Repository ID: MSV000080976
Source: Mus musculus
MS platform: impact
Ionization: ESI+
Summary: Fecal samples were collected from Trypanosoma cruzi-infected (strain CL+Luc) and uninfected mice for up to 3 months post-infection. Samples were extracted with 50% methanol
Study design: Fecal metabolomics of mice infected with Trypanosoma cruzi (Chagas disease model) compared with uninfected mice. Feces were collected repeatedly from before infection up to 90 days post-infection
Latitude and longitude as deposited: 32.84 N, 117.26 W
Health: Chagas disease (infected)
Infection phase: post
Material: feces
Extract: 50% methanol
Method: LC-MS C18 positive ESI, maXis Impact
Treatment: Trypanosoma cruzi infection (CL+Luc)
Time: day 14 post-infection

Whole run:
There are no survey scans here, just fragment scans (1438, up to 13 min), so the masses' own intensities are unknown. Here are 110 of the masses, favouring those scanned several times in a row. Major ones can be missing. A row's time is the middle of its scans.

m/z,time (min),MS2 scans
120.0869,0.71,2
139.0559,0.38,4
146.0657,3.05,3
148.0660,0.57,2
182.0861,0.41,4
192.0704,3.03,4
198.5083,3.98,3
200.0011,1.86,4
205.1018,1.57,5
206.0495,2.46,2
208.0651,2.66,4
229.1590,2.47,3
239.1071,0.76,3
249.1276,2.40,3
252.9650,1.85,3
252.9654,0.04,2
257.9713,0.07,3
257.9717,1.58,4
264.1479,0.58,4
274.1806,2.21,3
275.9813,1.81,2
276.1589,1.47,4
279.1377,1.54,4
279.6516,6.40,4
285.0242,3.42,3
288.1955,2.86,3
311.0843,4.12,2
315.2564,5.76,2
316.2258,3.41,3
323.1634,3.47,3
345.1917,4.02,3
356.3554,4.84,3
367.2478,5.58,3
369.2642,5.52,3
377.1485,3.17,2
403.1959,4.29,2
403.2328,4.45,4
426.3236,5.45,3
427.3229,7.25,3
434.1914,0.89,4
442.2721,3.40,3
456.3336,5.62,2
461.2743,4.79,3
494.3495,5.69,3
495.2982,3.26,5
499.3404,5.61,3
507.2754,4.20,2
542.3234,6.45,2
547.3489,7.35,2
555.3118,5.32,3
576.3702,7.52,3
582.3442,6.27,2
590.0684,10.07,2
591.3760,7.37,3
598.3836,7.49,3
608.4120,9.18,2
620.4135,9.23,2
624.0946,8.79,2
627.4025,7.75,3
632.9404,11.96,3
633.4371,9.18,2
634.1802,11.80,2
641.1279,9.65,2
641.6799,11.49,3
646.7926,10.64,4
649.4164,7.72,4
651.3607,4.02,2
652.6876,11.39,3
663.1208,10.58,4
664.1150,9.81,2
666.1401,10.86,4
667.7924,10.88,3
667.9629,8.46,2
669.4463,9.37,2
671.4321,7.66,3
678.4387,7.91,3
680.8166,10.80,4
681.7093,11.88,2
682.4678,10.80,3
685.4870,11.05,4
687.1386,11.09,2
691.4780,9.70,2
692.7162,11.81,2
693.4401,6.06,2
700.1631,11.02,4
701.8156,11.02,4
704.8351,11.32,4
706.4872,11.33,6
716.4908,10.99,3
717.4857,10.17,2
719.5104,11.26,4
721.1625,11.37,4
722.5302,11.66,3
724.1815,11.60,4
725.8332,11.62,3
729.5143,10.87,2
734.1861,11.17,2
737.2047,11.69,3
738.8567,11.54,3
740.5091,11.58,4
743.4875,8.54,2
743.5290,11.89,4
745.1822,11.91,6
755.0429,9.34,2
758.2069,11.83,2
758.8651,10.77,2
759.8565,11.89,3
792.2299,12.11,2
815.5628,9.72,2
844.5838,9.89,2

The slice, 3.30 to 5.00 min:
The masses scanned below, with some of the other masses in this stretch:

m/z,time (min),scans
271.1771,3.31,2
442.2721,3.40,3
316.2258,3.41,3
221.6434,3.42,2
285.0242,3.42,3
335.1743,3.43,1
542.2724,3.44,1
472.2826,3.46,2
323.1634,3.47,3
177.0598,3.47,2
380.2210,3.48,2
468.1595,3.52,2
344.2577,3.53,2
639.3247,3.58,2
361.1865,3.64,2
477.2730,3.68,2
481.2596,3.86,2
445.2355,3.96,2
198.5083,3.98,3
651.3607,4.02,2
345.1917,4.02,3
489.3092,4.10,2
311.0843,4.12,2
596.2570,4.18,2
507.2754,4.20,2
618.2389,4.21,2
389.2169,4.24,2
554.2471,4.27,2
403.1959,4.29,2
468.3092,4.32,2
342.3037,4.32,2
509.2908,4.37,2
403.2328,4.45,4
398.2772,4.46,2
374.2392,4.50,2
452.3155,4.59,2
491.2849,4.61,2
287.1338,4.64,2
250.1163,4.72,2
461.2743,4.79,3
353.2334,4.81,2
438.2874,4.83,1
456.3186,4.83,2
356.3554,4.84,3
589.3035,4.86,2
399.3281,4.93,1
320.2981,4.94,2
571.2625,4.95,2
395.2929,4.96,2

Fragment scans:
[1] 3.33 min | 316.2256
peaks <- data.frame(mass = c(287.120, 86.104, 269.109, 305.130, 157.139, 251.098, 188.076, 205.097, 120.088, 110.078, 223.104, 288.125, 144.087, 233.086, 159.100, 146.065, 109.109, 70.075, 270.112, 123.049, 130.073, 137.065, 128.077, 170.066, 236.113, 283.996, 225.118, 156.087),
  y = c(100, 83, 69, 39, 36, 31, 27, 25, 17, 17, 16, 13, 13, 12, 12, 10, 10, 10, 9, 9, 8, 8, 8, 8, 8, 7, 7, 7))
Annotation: Best ion formula, uncertain: C15H30N3O4+. This scan alone may not settle the call. Some main peaks are unassigned, so the spectrum may be mixed.

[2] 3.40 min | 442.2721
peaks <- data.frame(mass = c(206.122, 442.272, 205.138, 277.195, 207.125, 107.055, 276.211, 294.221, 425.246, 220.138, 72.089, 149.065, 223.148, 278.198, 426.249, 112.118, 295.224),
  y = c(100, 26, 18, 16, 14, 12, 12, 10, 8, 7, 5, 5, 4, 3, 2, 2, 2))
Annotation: Best ion formula, uncertain: C25H36N3O4+. This scan alone may not settle the call. Some main peaks are unassigned, so the spectrum may be mixed.

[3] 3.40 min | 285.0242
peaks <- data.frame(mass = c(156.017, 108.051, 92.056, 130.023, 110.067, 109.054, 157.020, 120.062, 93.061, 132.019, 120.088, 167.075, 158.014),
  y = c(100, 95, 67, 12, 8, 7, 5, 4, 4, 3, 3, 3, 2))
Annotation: Best ion formula, uncertain: C10H10ClN4O2S+. This scan alone may not settle the call. Some main peaks are unassigned, so the spectrum may be mixed.

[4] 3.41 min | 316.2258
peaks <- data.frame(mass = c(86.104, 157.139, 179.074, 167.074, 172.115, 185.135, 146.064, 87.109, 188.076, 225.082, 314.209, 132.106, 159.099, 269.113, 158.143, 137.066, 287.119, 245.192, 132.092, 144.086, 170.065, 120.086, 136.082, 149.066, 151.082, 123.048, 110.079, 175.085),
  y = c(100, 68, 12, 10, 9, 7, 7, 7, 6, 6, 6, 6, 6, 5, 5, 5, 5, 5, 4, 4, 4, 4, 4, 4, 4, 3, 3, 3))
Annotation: Best ion formula, uncertain: C15H30N3O4+. Some main peaks are unassigned, so the spectrum may be mixed.

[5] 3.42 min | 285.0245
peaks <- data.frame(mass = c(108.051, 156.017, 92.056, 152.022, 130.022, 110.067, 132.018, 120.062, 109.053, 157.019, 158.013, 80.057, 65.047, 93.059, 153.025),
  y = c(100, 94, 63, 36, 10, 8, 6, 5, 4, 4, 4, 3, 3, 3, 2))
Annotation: Best ion formula, uncertain: C10H10ClN4O2S+. This scan alone may not settle the call. Some main peaks are unassigned, so the spectrum may be mixed.

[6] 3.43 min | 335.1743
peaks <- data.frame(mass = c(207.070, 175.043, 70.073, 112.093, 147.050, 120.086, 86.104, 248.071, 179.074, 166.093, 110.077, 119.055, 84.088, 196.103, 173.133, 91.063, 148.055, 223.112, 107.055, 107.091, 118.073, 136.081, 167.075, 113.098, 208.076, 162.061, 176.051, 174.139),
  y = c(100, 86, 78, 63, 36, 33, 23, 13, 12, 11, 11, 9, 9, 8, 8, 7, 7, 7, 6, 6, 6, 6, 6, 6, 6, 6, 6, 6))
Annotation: Best ion formula, uncertain: C16H23N4O4+. This scan alone may not settle the call.

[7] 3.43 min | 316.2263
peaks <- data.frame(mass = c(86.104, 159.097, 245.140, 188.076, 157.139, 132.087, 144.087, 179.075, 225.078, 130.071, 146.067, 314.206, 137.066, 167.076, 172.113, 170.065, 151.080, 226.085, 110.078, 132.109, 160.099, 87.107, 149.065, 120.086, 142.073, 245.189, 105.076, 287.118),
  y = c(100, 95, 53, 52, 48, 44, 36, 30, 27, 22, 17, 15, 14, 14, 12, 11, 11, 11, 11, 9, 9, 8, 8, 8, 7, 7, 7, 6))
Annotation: Best ion formula, uncertain: C15H30N3O4+. This scan alone may not settle the call. Some main peaks are unassigned, so the spectrum may be mixed.

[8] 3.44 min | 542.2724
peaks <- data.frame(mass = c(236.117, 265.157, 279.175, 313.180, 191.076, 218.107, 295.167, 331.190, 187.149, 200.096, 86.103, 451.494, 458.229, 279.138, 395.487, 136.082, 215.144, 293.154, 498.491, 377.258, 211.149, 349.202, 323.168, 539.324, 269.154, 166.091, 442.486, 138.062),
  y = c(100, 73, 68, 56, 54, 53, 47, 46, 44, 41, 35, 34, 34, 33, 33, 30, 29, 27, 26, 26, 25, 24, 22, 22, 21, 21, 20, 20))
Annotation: C25H40N3O10+; most likely C25H39N3O10 as [M+H]+. No structure assigned.
Structure candidates for C25H39N3O10 [M+H]+, most likely first: 0.11 CC(C)CC(NC(=O)C(NCC(=O)C(O)C(O)C(O)CO)C(C)O)C(=O)NC(Cc1ccccc1)C(=O)O (in silico); 0.07 CCC(C)C(NC(=O)C(NCC(=O)C(O)C(O)C(O)CO)C(C)O)C(=O)NC(Cc1ccccc1)C(=O)O (in silico); 0.82 none of these
Fragment ions: 187.149 C14H19+; 211.149 C16H19+; 215.144 C15H19O+; 265.157 C14H21N2O3+; 295.167 C15H23N2O4+; 458.229 C24H32N3O6+

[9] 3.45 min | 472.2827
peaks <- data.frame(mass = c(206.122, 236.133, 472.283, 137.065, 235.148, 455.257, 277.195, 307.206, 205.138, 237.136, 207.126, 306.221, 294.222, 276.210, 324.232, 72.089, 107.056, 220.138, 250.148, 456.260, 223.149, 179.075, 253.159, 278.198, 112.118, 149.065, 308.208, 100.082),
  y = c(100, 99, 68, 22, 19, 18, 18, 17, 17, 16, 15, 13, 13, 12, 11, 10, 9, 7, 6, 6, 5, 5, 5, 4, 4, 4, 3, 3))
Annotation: Best ion formula, uncertain: C26H38N3O5+.
Structure candidates for C26H37N3O5 [M+H]+, most likely first: 0.07 COc1cc(CCC(=O)NCCCN(CCCCN)C(=O)CCc2ccc(O)cc2)ccc1O (in silico); 0.03 COc1cc(CCC(=O)NCCCCNCCCNC(=O)CCc2ccc(O)cc2)ccc1O (in silico); 0.90 none of these
Fragment ions: 223.149 C17H19+; 235.148 C18H19+; 253.159 C18H21O+; 455.257 C26H35N2O5+; 472.283 precursor

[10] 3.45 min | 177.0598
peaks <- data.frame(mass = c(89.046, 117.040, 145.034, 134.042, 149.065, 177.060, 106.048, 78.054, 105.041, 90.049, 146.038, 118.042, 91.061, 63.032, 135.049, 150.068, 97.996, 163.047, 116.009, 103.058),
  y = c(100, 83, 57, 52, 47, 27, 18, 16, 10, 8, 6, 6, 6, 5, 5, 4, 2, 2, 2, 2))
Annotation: Best ion formula, uncertain: C7H13O3S+. This scan alone may not settle the call. Some main peaks are unassigned, so the spectrum may be mixed.

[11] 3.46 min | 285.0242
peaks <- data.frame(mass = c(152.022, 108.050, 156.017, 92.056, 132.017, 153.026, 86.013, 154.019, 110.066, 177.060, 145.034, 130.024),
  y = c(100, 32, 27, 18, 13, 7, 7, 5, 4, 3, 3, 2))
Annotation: Best ion formula, uncertain: C10H10ClN4O2S+.

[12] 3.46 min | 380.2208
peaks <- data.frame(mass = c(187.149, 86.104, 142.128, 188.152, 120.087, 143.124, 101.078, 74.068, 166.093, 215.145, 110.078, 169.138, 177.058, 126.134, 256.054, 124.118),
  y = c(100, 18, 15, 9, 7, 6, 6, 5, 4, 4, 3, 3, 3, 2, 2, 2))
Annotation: C19H30N3O5+; most likely C19H29N3O5 as [M+H]+. No structure assigned. Class: Polypeptides.
Structure candidates for C19H29N3O5 [M+H]+, most likely first: 0.12 Thr-Leu-Phe, CC(C)CC(NC(=O)C(N)C(C)O)C(=O)NC(Cc1ccccc1)C(=O)O; 0.11 Thr-Ile-Phe, CCC(C)C(NC(=O)C(N)C(C)O)C(=O)NC(Cc1ccccc1)C(=O)O; 0.77 none of these
Fragment ions: 187.149 C14H19+

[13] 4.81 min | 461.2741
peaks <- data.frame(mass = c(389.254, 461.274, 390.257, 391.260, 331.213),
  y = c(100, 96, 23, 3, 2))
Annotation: C21H42NaO9+; most likely C21H42O9 as [M+Na]+. No structure assigned.
Structure candidates for C21H42O9 [M+Na]+, most likely first: 0.24 CC(O)COC(C)COC(C)COC(C)COC(C)COC(C)COCCC(=O)O; 0.11 CC(O)COC(C)COC(C)COC(C)COC(C)COC(C)COC(C)C(=O)O (in silico); 0.65 none of these

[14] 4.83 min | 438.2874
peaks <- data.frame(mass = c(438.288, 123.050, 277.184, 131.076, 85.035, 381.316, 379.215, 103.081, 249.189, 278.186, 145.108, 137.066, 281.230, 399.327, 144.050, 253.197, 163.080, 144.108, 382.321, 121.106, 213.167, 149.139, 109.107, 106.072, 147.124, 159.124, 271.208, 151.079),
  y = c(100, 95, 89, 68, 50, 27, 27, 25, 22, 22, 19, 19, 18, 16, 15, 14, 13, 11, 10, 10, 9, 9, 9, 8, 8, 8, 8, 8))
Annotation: Best ion formula, uncertain: C24H40NO6+. This scan alone may not settle the call. Some main peaks are unassigned, so the spectrum may be mixed.

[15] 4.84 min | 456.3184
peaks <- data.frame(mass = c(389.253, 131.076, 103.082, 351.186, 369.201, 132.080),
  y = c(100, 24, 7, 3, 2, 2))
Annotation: Comes out with scan 13, and the two masses fit one molecule, C21H42O9, as [M+Na]+ there and [M+NH4]+ here. That would make the ion C21H46NO9+.

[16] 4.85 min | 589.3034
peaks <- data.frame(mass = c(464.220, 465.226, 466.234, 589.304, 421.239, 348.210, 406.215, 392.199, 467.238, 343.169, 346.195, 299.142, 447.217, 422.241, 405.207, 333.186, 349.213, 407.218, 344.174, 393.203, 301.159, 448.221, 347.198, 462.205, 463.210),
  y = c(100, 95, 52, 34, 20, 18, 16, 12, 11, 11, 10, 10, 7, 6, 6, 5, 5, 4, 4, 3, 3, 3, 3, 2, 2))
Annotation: C33H41N4O6+; most likely C33H40N4O6 as [M+H]+. No structure assigned. Class: Tetrapyrroles and derivatives.
Structure candidates for C33H40N4O6 [M+H]+, most likely first: 0.13 CC=C1C(=CC2=NC(=Cc3[nH]c(CC4NC(=O)C(CC)=C4C)c(C)c3CCC(=O)O)C(CCC(=O)O)=C2C)NC(=O)C1C (in silico); 0.87 none of these
Fragment ions: 333.186 C23H25O2+; 346.195 C22H24N3O+; 348.210 C22H26N3O+; 392.199 C23H26N3O3+; 406.215 C24H28N3O3+; 447.217 C28H31O5+; 464.220 C26H30N3O5+; 465.226 C28H33O6+; 466.234 C26H32N3O5+; 589.304 precursor

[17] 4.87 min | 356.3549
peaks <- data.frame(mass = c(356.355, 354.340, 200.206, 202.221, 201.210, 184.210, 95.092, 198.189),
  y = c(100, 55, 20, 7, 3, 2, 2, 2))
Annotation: Best ion formula, uncertain: C22H46NO2+. This scan alone may not settle the call.

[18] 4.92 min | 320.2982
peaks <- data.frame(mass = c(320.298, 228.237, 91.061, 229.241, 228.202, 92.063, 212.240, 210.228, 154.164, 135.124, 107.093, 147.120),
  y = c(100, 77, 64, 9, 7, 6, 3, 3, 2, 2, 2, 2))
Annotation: Composition C21H38NO+; not identified further. This scan alone may not settle the call. Some main peaks are unassigned, so the spectrum may be mixed.

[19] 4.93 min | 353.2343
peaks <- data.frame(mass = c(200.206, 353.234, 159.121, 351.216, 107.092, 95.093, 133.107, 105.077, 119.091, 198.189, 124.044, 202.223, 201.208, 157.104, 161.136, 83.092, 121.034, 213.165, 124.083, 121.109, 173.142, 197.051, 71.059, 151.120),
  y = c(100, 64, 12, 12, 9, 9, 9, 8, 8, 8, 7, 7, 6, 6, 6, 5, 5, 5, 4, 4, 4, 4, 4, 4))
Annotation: Composition C20H33O5+; not identified further. This scan alone may not settle the call. Some main peaks are unassigned, so the spectrum may be mixed.

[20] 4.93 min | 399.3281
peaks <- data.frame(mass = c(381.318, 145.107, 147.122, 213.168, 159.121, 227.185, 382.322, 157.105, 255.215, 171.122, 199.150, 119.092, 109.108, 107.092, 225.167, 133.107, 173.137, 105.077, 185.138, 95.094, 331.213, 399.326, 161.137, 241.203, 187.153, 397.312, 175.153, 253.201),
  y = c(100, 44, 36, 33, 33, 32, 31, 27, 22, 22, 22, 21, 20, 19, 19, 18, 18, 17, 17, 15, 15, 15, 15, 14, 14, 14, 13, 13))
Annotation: Composition C27H43O2+; not identified further. This scan alone may not settle the call. Some main peaks are unassigned, so the spectrum may be mixed.

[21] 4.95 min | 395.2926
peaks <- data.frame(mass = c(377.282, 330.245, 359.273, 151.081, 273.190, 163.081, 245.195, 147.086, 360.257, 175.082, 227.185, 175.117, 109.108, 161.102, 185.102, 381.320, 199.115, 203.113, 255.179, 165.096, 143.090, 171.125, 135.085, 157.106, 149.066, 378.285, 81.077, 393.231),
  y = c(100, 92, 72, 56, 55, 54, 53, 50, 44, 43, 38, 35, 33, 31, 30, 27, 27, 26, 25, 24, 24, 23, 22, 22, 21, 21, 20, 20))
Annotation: Composition C22H39N2O4+; not identified further. This scan alone may not settle the call. Some main peaks are unassigned, so the spectrum may be mixed.

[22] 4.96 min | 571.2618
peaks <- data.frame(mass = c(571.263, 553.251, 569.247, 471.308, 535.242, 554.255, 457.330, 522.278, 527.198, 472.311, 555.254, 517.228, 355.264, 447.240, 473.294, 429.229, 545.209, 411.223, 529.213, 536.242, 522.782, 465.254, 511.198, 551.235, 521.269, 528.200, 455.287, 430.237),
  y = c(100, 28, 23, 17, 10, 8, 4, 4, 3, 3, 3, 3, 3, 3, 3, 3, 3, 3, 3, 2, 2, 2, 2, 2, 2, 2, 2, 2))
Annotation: Precursor loses H2O to 553.251, 2 H2O to 535.242, 3 H2O to 517.228.

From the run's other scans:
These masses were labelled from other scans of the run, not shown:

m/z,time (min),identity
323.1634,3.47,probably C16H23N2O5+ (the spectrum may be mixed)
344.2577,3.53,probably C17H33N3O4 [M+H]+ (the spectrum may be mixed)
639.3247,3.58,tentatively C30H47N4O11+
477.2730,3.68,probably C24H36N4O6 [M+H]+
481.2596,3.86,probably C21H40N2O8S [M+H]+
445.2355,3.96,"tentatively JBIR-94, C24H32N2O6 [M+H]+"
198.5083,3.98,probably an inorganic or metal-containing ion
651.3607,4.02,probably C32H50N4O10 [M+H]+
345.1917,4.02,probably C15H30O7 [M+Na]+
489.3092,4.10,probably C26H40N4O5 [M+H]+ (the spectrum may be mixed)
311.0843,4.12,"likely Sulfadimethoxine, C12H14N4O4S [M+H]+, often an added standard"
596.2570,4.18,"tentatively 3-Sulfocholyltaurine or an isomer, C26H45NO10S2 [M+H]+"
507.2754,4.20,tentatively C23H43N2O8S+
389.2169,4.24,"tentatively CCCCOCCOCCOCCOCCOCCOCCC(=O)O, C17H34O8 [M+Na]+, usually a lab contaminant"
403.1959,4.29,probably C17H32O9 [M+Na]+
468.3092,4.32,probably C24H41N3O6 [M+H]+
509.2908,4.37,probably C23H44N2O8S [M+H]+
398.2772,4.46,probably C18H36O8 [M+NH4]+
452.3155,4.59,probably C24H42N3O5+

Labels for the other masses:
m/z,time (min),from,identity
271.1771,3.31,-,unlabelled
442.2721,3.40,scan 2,tentatively C25H36N3O4+ (the spectrum may be mixed)
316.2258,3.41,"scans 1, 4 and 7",tentatively C15H30N3O4+ (the spectrum may be mixed)
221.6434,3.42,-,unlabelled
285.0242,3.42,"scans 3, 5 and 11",tentatively C10H10ClN4O2S+ (the spectrum may be mixed)
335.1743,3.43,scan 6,tentatively C16H23N4O4+
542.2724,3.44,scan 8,probably C25H39N3O10 [M+H]+
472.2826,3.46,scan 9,tentatively C26H38N3O5+
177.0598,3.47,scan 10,tentatively C7H13O3S+ (the spectrum may be mixed)
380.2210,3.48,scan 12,probably C19H29N3O5 [M+H]+
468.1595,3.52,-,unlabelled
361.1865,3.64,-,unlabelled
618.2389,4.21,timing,probably [M+Na]+ of the molecule that gives 596.2570 (tentatively 3-Sulfocholyltaurine or an isomer)
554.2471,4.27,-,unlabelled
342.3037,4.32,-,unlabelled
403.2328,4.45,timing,probably [M+Na]+ of the molecule that gives 398.2772 (C18H36O8)
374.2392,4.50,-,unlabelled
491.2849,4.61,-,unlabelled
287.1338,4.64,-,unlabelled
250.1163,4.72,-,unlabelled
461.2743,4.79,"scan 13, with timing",probably [M+Na]+ of the molecule that gives 456.3186 (C21H42O9)
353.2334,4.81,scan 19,probably C20H33O5+ (the spectrum may be mixed)
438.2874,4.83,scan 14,tentatively C24H40NO6+ (the spectrum may be mixed)
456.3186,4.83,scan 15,probably C21H42O9 [M+NH4]+
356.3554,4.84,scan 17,tentatively C22H46NO2+
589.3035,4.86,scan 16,probably C33H40N4O6 [M+H]+
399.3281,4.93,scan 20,probably C27H43O2+ (the spectrum may be mixed)
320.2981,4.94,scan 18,probably C21H38NO+ (the spectrum may be mixed)
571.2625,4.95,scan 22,unlabelled
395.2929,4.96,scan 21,probably C22H39N2O4+ (the spectrum may be mixed)

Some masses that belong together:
- At 4.18 min, 2 masses probably come from one molecule, tentatively 3-Sulfocholyltaurine or an isomer (C26H45NO10S2): 596.2570 [M+H]+ and 618.2389 [M+Na]+.
- At 4.46 min, 2 masses probably come from one molecule, C18H36O8: 398.2772 [M+NH4]+ and 403.2328 [M+Na]+.
- At 4.83 min, 2 masses probably come from one molecule, C21H42O9: 456.3186 [M+NH4]+ and 461.2743 [M+Na]+.